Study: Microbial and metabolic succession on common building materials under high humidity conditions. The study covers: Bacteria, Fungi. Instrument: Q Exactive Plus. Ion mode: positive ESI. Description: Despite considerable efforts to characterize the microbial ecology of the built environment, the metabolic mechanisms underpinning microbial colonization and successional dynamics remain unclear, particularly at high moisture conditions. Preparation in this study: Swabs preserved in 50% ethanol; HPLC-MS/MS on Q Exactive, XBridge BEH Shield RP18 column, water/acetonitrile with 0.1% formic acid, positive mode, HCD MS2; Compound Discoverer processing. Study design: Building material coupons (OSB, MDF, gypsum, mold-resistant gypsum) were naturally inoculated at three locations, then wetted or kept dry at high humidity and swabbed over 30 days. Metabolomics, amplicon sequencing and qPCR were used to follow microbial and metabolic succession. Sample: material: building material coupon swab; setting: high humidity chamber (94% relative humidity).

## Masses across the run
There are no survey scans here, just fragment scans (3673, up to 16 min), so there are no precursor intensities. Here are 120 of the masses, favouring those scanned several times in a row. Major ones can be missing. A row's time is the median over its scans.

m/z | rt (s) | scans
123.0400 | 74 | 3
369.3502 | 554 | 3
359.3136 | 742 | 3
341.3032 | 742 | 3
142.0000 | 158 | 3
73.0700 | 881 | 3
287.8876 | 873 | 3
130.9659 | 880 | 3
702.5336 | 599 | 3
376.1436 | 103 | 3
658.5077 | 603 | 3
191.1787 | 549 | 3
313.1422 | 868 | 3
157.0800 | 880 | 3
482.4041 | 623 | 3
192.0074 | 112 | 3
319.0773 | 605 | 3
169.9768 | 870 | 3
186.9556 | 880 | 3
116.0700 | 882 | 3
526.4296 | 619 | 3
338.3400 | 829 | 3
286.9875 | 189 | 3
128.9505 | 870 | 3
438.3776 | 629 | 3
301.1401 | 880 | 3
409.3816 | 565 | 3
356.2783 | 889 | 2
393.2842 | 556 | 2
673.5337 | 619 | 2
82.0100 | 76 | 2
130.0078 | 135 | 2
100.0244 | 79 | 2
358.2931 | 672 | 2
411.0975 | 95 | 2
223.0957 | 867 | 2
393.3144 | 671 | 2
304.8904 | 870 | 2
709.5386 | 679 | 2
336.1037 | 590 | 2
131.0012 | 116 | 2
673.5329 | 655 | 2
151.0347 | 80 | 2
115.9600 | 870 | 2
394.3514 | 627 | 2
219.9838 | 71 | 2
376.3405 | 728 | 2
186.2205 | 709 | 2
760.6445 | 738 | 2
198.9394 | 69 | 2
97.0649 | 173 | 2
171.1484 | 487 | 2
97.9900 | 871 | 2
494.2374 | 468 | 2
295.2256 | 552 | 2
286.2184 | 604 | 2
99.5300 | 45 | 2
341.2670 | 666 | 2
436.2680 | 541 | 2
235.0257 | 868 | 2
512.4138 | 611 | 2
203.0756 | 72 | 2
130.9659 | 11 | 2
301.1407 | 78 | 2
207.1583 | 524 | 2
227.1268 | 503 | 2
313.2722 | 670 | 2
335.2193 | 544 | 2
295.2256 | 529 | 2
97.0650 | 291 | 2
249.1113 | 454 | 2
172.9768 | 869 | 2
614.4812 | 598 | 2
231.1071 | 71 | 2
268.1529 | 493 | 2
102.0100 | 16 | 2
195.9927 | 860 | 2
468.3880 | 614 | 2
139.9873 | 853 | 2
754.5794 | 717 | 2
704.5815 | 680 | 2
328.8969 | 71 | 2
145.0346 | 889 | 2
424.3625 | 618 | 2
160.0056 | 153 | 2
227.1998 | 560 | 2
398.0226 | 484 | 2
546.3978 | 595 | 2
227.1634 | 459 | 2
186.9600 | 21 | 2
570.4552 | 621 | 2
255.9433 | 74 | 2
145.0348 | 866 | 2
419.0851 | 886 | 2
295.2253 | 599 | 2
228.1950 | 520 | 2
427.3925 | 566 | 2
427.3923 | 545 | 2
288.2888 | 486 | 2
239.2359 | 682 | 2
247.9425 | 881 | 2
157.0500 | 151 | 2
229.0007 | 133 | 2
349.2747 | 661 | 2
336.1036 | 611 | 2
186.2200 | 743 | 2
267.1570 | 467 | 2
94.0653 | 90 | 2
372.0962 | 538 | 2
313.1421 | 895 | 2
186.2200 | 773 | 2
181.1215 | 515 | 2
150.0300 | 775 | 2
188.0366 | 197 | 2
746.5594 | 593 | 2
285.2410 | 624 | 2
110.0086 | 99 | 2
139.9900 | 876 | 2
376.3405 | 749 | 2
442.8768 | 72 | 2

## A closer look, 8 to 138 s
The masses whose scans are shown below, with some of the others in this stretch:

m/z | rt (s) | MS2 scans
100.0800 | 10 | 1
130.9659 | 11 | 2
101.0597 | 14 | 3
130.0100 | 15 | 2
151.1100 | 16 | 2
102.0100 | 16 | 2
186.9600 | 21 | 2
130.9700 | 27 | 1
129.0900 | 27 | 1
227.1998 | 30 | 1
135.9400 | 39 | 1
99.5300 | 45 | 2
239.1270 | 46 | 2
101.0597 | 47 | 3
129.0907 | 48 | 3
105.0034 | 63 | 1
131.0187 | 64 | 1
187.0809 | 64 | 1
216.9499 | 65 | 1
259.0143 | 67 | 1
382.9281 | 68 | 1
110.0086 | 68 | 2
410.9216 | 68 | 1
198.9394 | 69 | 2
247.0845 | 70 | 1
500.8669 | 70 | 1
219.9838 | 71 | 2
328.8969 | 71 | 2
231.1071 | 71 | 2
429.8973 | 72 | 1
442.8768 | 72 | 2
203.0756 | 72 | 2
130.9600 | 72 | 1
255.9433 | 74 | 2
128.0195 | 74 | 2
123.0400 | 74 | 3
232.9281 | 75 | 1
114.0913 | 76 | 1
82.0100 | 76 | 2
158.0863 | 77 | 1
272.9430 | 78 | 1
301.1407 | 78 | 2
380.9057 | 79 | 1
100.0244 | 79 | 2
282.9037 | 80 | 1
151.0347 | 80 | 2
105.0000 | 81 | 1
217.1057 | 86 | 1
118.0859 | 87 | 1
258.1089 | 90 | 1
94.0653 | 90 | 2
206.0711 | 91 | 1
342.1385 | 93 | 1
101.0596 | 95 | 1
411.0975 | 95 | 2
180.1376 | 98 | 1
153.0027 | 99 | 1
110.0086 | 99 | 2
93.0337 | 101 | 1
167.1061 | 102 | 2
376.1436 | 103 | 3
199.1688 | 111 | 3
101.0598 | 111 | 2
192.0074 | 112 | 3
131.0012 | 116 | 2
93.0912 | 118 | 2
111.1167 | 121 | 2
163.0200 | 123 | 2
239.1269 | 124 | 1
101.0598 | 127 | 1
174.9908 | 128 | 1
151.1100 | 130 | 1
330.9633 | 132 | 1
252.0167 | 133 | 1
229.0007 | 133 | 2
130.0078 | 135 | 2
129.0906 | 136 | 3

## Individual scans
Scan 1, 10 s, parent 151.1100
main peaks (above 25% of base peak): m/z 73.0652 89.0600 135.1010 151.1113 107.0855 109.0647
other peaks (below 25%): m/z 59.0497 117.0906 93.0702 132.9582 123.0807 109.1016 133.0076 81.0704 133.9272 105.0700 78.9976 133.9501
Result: Ion formula C10H15O+; adduct and structure open.
Peak assignments:
151.1113 = precursor
123.0807 = C8H11O+ (loss of C2H4)
109.1016 = C8H13+ (loss of C2H2O)
109.0647 = C7H9O+ (loss of C3H6)
107.0855 = C8H11+ (loss of C2H4O)
105.0700 = C8H9+ (loss of C2H6O)
93.0702 = C7H9+ (loss of C3H6O)
81.0704 = C6H9+ (loss of C4H6O)
73.0652 = C4H9O+ (loss of C6H6)
59.0497 = C3H7O+ (loss of C7H8)

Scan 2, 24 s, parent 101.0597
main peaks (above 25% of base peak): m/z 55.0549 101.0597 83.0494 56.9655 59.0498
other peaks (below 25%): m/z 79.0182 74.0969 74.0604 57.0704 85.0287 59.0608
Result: Ion formula C5H9O2+; adduct and structure open. May be an in-source fragment.
Peak assignments:
101.0597 = precursor
85.0287 = C4H5O2+ (loss of CH4)
83.0494 = C5H7O+ (loss of H2O)
59.0498 = C3H7O+ (loss of C2H2O)
57.0704 = C4H9+ (loss of CO2)
55.0549 = C4H7+ (loss of CH2O2)

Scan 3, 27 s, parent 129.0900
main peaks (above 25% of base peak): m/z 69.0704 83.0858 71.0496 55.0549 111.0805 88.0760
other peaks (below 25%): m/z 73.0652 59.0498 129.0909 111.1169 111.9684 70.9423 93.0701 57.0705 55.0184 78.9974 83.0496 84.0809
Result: C7H13O2+; most likely C7H12O2 as [M+H]+. No structure assigned.
Peak assignments:
129.0909 = precursor
111.0805 = C7H11O+ (loss of H2O)
93.0701 = C7H9+ (loss of 2 H2O)
83.0858 = C6H11+ (loss of CH2O2)
83.0496 = C5H7O+ (loss of C2H6O)
73.0652 = C4H9O+ (loss of C3H4O)
71.0496 = C4H7O+ (loss of C3H6O)
69.0704 = C5H9+ (loss of C2H4O2)
59.0498 = C3H7O+ (loss of C4H6O)
57.0705 = C4H9+ (loss of C3H4O2)
55.0549 = C4H7+ (loss of C3H6O2)
55.0184 = C3H3O+ (loss of C4H10O)

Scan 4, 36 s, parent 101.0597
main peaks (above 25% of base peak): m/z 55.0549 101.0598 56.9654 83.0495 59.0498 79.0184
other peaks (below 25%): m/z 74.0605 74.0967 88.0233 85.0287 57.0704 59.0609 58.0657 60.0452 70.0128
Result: Ion formula C5H9O2+; adduct and structure open. May be an in-source fragment.
Peak assignments:
101.0598 = precursor
85.0287 = C4H5O2+ (loss of CH4)
83.0495 = C5H7O+ (loss of H2O)
59.0498 = C3H7O+ (loss of C2H2O)
57.0704 = C4H9+ (loss of CO2)
55.0549 = C4H7+ (loss of CH2O2)

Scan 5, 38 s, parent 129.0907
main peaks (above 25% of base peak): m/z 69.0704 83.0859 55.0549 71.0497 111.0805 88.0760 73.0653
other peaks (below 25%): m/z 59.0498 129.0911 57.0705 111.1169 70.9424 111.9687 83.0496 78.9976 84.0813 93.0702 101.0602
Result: C7H13O2+; most likely C7H12O2 as [M+H]+. No structure assigned.
Peak assignments:
129.0911 = precursor
111.0805 = C7H11O+ (loss of H2O)
101.0602 = C5H9O2+ (loss of C2H4)
93.0702 = C7H9+ (loss of 2 H2O)
83.0859 = C6H11+ (loss of CH2O2)
83.0496 = C5H7O+ (loss of C2H6O)
73.0653 = C4H9O+ (loss of C3H4O)
71.0497 = C4H7O+ (loss of C3H6O)
69.0704 = C5H9+ (loss of C2H4O2)
59.0498 = C3H7O+ (loss of C4H6O)
57.0705 = C4H9+ (loss of C3H4O2)
55.0549 = C4H7+ (loss of C3H6O2)

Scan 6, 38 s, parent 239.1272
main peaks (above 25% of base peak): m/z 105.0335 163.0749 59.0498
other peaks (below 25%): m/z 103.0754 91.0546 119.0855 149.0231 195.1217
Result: C13H19O4+; most likely C13H18O4 as [M+H]+. No structure assigned.
Peak assignments:
163.0749 = C10H11O2+ (loss of C3H8O2)
119.0855 = C9H11+ (loss of C4H8O4)
105.0335 = C7H5O+ (loss of C6H14O3)
103.0754 = C5H11O2+ (loss of C8H8O2)
91.0546 = C7H7+ (loss of C6H12O4)
59.0498 = C3H7O+ (loss of C10H12O3)
Possible structures for C13H18O4 [M+H]+ (probability):
2-[2-(2-methoxyethoxy)ethoxy]-1-phenylethanone, COCCOCCOCC(=O)c1ccccc1: 0.14
1-(2-hydroxypropoxy)propan-2-yl benzoate, CC(O)COCC(C)OC(=O)c1ccccc1: 0.09
something else: 0.77

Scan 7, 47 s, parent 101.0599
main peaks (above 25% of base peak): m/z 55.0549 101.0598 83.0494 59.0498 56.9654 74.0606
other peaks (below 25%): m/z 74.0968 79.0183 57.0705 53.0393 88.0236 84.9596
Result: Ion formula C5H9O2+; adduct and structure open. May be an in-source fragment.
Peak assignments:
101.0598 = precursor
83.0494 = C5H7O+ (loss of H2O)
59.0498 = C3H7O+ (loss of C2H2O)
57.0705 = C4H9+ (loss of CO2)
55.0549 = C4H7+ (loss of CH2O2)
53.0393 = C4H5+ (loss of CH4O2)

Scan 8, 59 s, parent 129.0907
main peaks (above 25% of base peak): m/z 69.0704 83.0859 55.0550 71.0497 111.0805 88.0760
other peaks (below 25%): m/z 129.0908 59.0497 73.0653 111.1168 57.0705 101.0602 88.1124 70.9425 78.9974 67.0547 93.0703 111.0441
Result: C7H13O2+; most likely C7H12O2 as [M+H]+. No structure assigned.
Peak assignments:
129.0908 = precursor
111.0805 = C7H11O+ (loss of H2O)
101.0602 = C5H9O2+ (loss of C2H4)
93.0703 = C7H9+ (loss of 2 H2O)
83.0859 = C6H11+ (loss of CH2O2)
73.0653 = C4H9O+ (loss of C3H4O)
71.0497 = C4H7O+ (loss of C3H6O)
69.0704 = C5H9+ (loss of C2H4O2)
67.0547 = C5H7+ (loss of C2H6O2)
59.0497 = C3H7O+ (loss of C4H6O)
57.0705 = C4H9+ (loss of C3H4O2)
55.0550 = C4H7+ (loss of C3H6O2)

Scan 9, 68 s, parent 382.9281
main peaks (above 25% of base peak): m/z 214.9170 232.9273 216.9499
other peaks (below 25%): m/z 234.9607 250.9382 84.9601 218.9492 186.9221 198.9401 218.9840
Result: Likely inorganic or metal-containing ion.

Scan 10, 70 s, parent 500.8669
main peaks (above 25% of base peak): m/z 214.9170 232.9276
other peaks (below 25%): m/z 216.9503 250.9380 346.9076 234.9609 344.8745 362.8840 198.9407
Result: Likely inorganic or metal-containing ion.

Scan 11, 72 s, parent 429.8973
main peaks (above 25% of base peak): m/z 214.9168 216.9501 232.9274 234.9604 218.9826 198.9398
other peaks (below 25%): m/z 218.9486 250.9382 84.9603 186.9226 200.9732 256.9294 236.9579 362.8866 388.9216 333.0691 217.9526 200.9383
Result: Likely inorganic or metal-containing ion.

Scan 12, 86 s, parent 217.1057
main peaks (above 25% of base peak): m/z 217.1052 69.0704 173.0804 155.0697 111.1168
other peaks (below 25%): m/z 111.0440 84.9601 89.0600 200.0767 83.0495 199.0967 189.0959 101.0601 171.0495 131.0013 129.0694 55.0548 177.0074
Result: C10H17O5+; most likely C10H16O5 as [M+H]+. No structure assigned.
Peak assignments:
217.1052 = precursor
199.0967 = C10H15O4+ (loss of H2O)
173.0804 = C8H13O4+ (loss of C2H4O)
155.0697 = C8H11O3+ (loss of C2H6O2)
111.1168 = C8H15+ (loss of C2H2O5)
111.0440 = C6H7O2+ (loss of C4H10O3)
101.0601 = C5H9O2+ (loss of C5H8O3)
89.0600 = C4H9O2+ (loss of C6H8O3)
83.0495 = C5H7O+ (loss of C5H10O4)
69.0704 = C5H9+ (loss of C5H8O5)
55.0548 = C4H7+ (loss of C6H10O5)

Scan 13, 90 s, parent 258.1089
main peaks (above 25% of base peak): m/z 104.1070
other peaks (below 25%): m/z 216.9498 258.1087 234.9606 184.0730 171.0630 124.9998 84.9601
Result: C8H20NO6P, [M+H]+: Glycero-3-phosphocholine or an isomer (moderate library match). C[N+](C)(C)CCOP(=O)([O-])OCC(O)CO.
Peak assignments:
258.1087 = precursor
184.0730 = C5H15NO4P+ (loss of C3H6O2)
124.9998 = C2H6O4P+ (loss of C6H15NO2)
104.1070 = C5H14NO+ (loss of C3H7O5P)

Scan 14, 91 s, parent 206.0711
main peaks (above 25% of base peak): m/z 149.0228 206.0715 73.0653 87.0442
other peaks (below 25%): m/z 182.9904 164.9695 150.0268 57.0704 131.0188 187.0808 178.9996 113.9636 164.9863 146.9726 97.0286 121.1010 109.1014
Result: Small ions: 87.0442 C4H7O2+, 73.0653 C4H9O+, 57.0704 C4H9+.

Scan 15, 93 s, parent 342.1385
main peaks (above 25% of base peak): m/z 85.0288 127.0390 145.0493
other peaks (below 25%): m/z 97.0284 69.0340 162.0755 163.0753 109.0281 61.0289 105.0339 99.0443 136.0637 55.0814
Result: C12H24NO10+; most likely C12H20O10 as [M+NH4]+. No structure assigned.
Peak assignments:
163.0753 = C10H11O2+
162.0755 = C6H12NO4+ (loss of C6H12O6)
145.0493 = C6H9O4+ (loss of C6H15NO6)
127.0390 = C6H7O3+
109.0281 = C6H5O2+
105.0339 = C7H5O+
99.0443 = C5H7O2+
97.0284 = C5H5O2+
85.0288 = C4H5O2+
69.0340 = C4H5O+
61.0289 = C2H5O2+
Possible structures for C12H20O10 [M+NH4]+ (probability):
bis-fructose 2',1:2,1'-dianhydride, OCC1OC2(COC3(CO2)OC(CO)C(O)C3O)C(O)C1O: 0.11
OCC1OC(O)C(O)C(O)C1OC1OC2COC(C2O)C1O: 0.10
OCC1OC2OCC3(OCC(O)C(O)C3O)OC2C(O)C1O: 0.10
OCC1OC2OC3C(OC(CO)C(O)C3O)OC2C(O)C1O: 0.10
OCC1OC2OCC3(OC(CO)C(O)C3O)OC2C(O)C1O: 0.09
something else: 0.50

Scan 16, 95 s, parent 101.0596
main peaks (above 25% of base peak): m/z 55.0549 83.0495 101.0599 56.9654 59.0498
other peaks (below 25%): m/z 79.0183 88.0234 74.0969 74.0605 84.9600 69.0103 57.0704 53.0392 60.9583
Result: C5H9O2+; most likely C5H8O2 as [M+H]+. No structure assigned.
Peak assignments:
101.0599 = precursor
83.0495 = C5H7O+ (loss of H2O)
59.0498 = C3H7O+ (loss of C2H2O)
57.0704 = C4H9+ (loss of CO2)
55.0549 = C4H7+ (loss of CH2O2)
53.0392 = C4H5+ (loss of CH4O2)
Possible structures for C5H8O2 [M+H]+ (probability):
Acetylacetone, CC(=O)CC(C)=O: 0.35
4-Oxopentanal, CC(=O)CCC=O: 0.10
Glutaraldehyde, O=CCCCC=O: 0.09
something else: 0.46

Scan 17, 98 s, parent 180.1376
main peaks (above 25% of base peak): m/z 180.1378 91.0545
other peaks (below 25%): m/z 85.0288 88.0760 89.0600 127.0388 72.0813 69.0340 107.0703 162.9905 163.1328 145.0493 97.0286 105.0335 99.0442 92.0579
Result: Ion formula C11H18NO+; adduct and structure open. Class: Benzene and substituted derivatives.
Peak assignments:
180.1378 = precursor
91.0545 = C7H7+ (loss of C4H11NO)
88.0760 = C4H10NO+ (loss of C7H8)
72.0813 = C4H10N+ (loss of C7H8O)
69.0340 = C4H5O+ (loss of C7H13N)

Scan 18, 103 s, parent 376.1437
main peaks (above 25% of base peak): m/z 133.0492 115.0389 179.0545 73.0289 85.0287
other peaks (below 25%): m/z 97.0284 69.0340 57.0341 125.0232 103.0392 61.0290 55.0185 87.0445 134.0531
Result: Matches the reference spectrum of Lactobionic acid. Formula C12H22O12, ion [M+NH4]+, structure O=C(O)C(O)C(O)C(OC1OC(CO)C(O)C(O)C1O)C(O)CO. Isomers are not excluded.
Peak assignments:
179.0545 = C6H11O6+ (loss of C6H15NO6)
133.0492 = C5H9O4+
125.0232 = C6H5O3+
115.0389 = C5H7O3+
103.0392 = C4H7O3+
97.0284 = C5H5O2+
87.0445 = C4H7O2+
85.0287 = C4H5O2+
73.0289 = C3H5O2+
69.0340 = C4H5O+
61.0290 = C2H5O2+
57.0341 = C3H5O+
55.0185 = C3H3O+

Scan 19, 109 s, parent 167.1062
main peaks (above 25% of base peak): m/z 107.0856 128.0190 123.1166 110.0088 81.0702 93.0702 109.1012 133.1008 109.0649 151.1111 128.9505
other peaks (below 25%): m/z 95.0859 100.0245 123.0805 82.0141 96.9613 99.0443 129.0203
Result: Ion formula C10H15O2+; adduct and structure open.
Peak assignments:
123.1166 = C9H15+ (loss of CO2)
123.0805 = C8H11O+ (loss of C2H4O)
109.1012 = C8H13+ (loss of C2H2O2)
109.0649 = C7H9O+ (loss of C3H6O)
107.0856 = C8H11+ (loss of C2H4O2)
99.0443 = C5H7O2+ (loss of C5H8)
95.0859 = C7H11+ (loss of C3H4O2)
93.0702 = C7H9+ (loss of C3H6O2)
81.0702 = C6H9+ (loss of C4H6O2)
Possible structures for C10H14O2 [M+H]+ (probability):
Nepetalactone, CC1=COC(=O)C2C(C)CCC12: 0.09
Menthofurolactone, CC1CCC2=C(C1)OC(=O)C2C: 0.03
something else: 0.88

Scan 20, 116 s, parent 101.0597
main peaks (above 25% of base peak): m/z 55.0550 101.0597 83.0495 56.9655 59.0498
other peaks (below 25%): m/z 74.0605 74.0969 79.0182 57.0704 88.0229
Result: C5H9O2+; most likely C5H8O2 as [M+H]+. No structure assigned.
Peak assignments:
101.0597 = precursor
83.0495 = C5H7O+ (loss of H2O)
59.0498 = C3H7O+ (loss of C2H2O)
57.0704 = C4H9+ (loss of CO2)
55.0550 = C4H7+ (loss of CH2O2)
Possible structures for C5H8O2 [M+H]+ (probability):
Acetylacetone, CC(=O)CC(C)=O: 0.35
4-Oxopentanal, CC(=O)CCC=O: 0.10
Glutaraldehyde, O=CCCCC=O: 0.09
something else: 0.46

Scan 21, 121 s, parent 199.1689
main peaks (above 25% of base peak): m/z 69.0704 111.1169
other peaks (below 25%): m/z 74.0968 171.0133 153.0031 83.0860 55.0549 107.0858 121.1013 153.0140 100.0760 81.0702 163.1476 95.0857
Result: Ion formula C12H23O2+; adduct and structure open.
Peak assignments:
163.1476 = C12H19+ (loss of 2 H2O)
121.1013 = C9H13+
111.1169 = C8H15+ (loss of C4H8O2)
107.0858 = C8H11+
95.0857 = C7H11+ (loss of C5H12O2)
83.0860 = C6H11+ (loss of C6H12O2)
81.0702 = C6H9+ (loss of C6H14O2)
69.0704 = C5H9+ (loss of C7H14O2)
55.0549 = C4H7+ (loss of C8H16O2)

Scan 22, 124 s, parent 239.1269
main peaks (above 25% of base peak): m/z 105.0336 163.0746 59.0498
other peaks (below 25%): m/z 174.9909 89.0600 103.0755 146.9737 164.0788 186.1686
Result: C13H19O4+; most likely C13H18O4 as [M+H]+. No structure assigned.
Peak assignments:
163.0746 = C10H11O2+ (loss of C3H8O2)
105.0336 = C7H5O+ (loss of C6H14O3)
103.0755 = C5H11O2+ (loss of C8H8O2)
89.0600 = C4H9O2+ (loss of C9H10O2)
59.0498 = C3H7O+ (loss of C10H12O3)
Possible structures for C13H18O4 [M+H]+ (probability):
2-[2-(2-methoxyethoxy)ethoxy]-1-phenylethanone, COCCOCCOCC(=O)c1ccccc1: 0.14
1-(2-hydroxypropoxy)propan-2-yl benzoate, CC(O)COCC(C)OC(=O)c1ccccc1: 0.09
something else: 0.77

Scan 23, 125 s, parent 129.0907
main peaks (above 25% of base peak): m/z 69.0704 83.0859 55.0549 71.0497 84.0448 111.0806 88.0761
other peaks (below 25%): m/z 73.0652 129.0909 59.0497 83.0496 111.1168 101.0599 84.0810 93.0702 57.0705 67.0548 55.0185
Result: C7H13O2+; most likely C7H12O2 as [M+H]+. No structure assigned.
Peak assignments:
129.0909 = precursor
111.0806 = C7H11O+ (loss of H2O)
101.0599 = C5H9O2+ (loss of C2H4)
93.0702 = C7H9+ (loss of 2 H2O)
83.0859 = C6H11+ (loss of CH2O2)
83.0496 = C5H7O+ (loss of C2H6O)
73.0652 = C4H9O+ (loss of C3H4O)
71.0497 = C4H7O+ (loss of C3H6O)
69.0704 = C5H9+ (loss of C2H4O2)
67.0548 = C5H7+ (loss of C2H6O2)
59.0497 = C3H7O+ (loss of C4H6O)
57.0705 = C4H9+ (loss of C3H4O2)
55.0549 = C4H7+ (loss of C3H6O2)
55.0185 = C3H3O+ (loss of C4H10O)

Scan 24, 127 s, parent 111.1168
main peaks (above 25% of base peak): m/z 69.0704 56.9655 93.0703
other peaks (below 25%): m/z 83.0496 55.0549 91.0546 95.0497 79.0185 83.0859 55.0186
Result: Ion formula C8H15+; adduct and structure open.
Peak assignments:
83.0859 = C6H11+ (loss of C2H4)
69.0704 = C5H9+ (loss of C3H6)
55.0549 = C4H7+ (loss of C4H8)

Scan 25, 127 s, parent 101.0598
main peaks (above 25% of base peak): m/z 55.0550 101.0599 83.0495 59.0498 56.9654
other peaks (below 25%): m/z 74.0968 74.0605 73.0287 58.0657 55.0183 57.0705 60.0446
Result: C5H9O2+; most likely C5H8O2 as [M+H]+. No structure assigned.
Peak assignments:
101.0599 = precursor
83.0495 = C5H7O+ (loss of H2O)
73.0287 = C3H5O2+ (loss of C2H4)
59.0498 = C3H7O+ (loss of C2H2O)
57.0705 = C4H9+ (loss of CO2)
55.0550 = C4H7+ (loss of CH2O2)
55.0183 = C3H3O+ (loss of C2H6O)
Possible structures for C5H8O2 [M+H]+ (probability):
Acetylacetone, CC(=O)CC(C)=O: 0.35
4-Oxopentanal, CC(=O)CCC=O: 0.10
Glutaraldehyde, O=CCCCC=O: 0.09
something else: 0.46

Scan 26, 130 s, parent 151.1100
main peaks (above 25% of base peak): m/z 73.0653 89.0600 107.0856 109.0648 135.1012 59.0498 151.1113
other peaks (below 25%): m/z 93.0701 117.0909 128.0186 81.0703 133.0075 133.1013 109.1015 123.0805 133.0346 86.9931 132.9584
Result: Ion formula C10H15O+; adduct and structure open.
Peak assignments:
151.1113 = precursor
133.1013 = C10H13+ (loss of H2O)
123.0805 = C8H11O+ (loss of C2H4)
109.1015 = C8H13+ (loss of C2H2O)
109.0648 = C7H9O+ (loss of C3H6)
107.0856 = C8H11+ (loss of C2H4O)
93.0701 = C7H9+ (loss of C3H6O)
81.0703 = C6H9+ (loss of C4H6O)
73.0653 = C4H9O+ (loss of C6H6)
59.0498 = C3H7O+ (loss of C7H8)

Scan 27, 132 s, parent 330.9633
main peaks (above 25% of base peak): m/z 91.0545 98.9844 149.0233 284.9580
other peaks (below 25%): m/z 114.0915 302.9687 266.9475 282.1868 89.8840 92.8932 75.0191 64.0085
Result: Candidate ion formulas, none certain: C8H10Cl2N2O6P+ 0.15. Mass differences fit CH2O2 to 284.9580. Small ions: 114.0915 C6H12NO+, 91.0545 C7H7+. Often a marker: 91.0545 (benzyl or tropylium); isomers are possible.

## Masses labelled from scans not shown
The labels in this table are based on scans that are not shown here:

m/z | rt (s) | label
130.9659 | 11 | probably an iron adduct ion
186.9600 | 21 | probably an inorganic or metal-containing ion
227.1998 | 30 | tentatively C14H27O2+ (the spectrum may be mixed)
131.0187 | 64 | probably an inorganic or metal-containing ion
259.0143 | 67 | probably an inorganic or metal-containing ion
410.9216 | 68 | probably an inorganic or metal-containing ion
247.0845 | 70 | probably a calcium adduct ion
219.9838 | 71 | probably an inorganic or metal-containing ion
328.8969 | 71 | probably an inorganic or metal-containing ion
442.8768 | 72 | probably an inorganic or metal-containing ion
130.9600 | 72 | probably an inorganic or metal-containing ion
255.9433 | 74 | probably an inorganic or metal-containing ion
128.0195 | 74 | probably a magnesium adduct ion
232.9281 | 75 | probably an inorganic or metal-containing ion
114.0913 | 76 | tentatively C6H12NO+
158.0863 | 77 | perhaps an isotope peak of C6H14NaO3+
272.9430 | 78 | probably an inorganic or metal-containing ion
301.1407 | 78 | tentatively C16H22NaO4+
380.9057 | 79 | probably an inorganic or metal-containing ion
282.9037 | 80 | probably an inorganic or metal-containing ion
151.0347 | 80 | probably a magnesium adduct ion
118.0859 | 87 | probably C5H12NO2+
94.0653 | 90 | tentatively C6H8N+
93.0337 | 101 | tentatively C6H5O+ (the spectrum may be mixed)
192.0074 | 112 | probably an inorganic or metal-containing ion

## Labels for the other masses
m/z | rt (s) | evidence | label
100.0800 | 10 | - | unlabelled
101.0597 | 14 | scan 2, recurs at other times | C5H9O2+ (perhaps background, or a peak's tail)
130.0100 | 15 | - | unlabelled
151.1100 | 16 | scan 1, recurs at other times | C10H15O+ (perhaps background, or a peak's tail)
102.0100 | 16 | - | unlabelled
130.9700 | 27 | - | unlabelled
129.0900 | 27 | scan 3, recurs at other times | probably C7H12O2 [M+H]+ (perhaps background, or a peak's tail)
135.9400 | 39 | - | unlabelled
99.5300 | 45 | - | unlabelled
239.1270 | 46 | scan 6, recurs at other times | probably C13H18O4 [M+H]+ (perhaps background, or a peak's tail)
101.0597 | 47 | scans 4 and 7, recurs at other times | C5H9O2+ (perhaps background, or a peak's tail)
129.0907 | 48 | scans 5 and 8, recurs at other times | probably C7H12O2 [M+H]+ (perhaps background, or a peak's tail)
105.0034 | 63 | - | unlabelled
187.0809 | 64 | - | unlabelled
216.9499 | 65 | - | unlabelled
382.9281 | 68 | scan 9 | probably an inorganic or metal-containing ion
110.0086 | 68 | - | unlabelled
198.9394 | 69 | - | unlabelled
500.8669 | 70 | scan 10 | probably an inorganic or metal-containing ion
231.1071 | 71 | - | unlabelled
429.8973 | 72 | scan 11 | probably an inorganic or metal-containing ion
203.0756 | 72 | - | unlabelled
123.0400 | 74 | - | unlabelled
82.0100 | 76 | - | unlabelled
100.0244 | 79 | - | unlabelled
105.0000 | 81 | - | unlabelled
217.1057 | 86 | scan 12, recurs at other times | probably C10H16O5 [M+H]+ (perhaps background, or a peak's tail)
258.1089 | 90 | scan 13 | tentatively Glycero-3-phosphocholine or an isomer, C8H20NO6P [M+H]+
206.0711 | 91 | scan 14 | unlabelled
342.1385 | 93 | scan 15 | probably C12H20O10 [M+NH4]+
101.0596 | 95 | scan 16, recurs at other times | probably C5H8O2 [M+H]+ (perhaps background, or a peak's tail)
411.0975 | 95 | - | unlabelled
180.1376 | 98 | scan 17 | C11H18NO+
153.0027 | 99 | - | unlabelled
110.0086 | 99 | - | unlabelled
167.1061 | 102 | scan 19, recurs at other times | C10H15O2+ (perhaps background, or a peak's tail)
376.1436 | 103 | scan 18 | putatively Lactobionic acid or an isomer, C12H22O12 [M+NH4]+
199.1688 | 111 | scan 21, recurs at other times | C12H23O2+ (perhaps background, or a peak's tail)
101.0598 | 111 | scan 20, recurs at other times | probably C5H8O2 [M+H]+ (perhaps background, or a peak's tail)
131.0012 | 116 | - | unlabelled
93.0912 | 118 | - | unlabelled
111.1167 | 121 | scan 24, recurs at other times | C8H15+ (perhaps background, or a peak's tail)
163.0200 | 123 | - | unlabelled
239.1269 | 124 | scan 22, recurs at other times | probably C13H18O4 [M+H]+ (perhaps background, or a peak's tail)
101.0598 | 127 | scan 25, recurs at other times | probably C5H8O2 [M+H]+ (perhaps background, or a peak's tail)
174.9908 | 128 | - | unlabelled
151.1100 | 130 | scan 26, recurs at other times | C10H15O+ (perhaps background, or a peak's tail)
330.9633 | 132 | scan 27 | unlabelled
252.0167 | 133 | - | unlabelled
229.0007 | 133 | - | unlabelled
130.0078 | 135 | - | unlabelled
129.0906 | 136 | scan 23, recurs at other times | probably C7H12O2 [M+H]+ (perhaps background, or a peak's tail)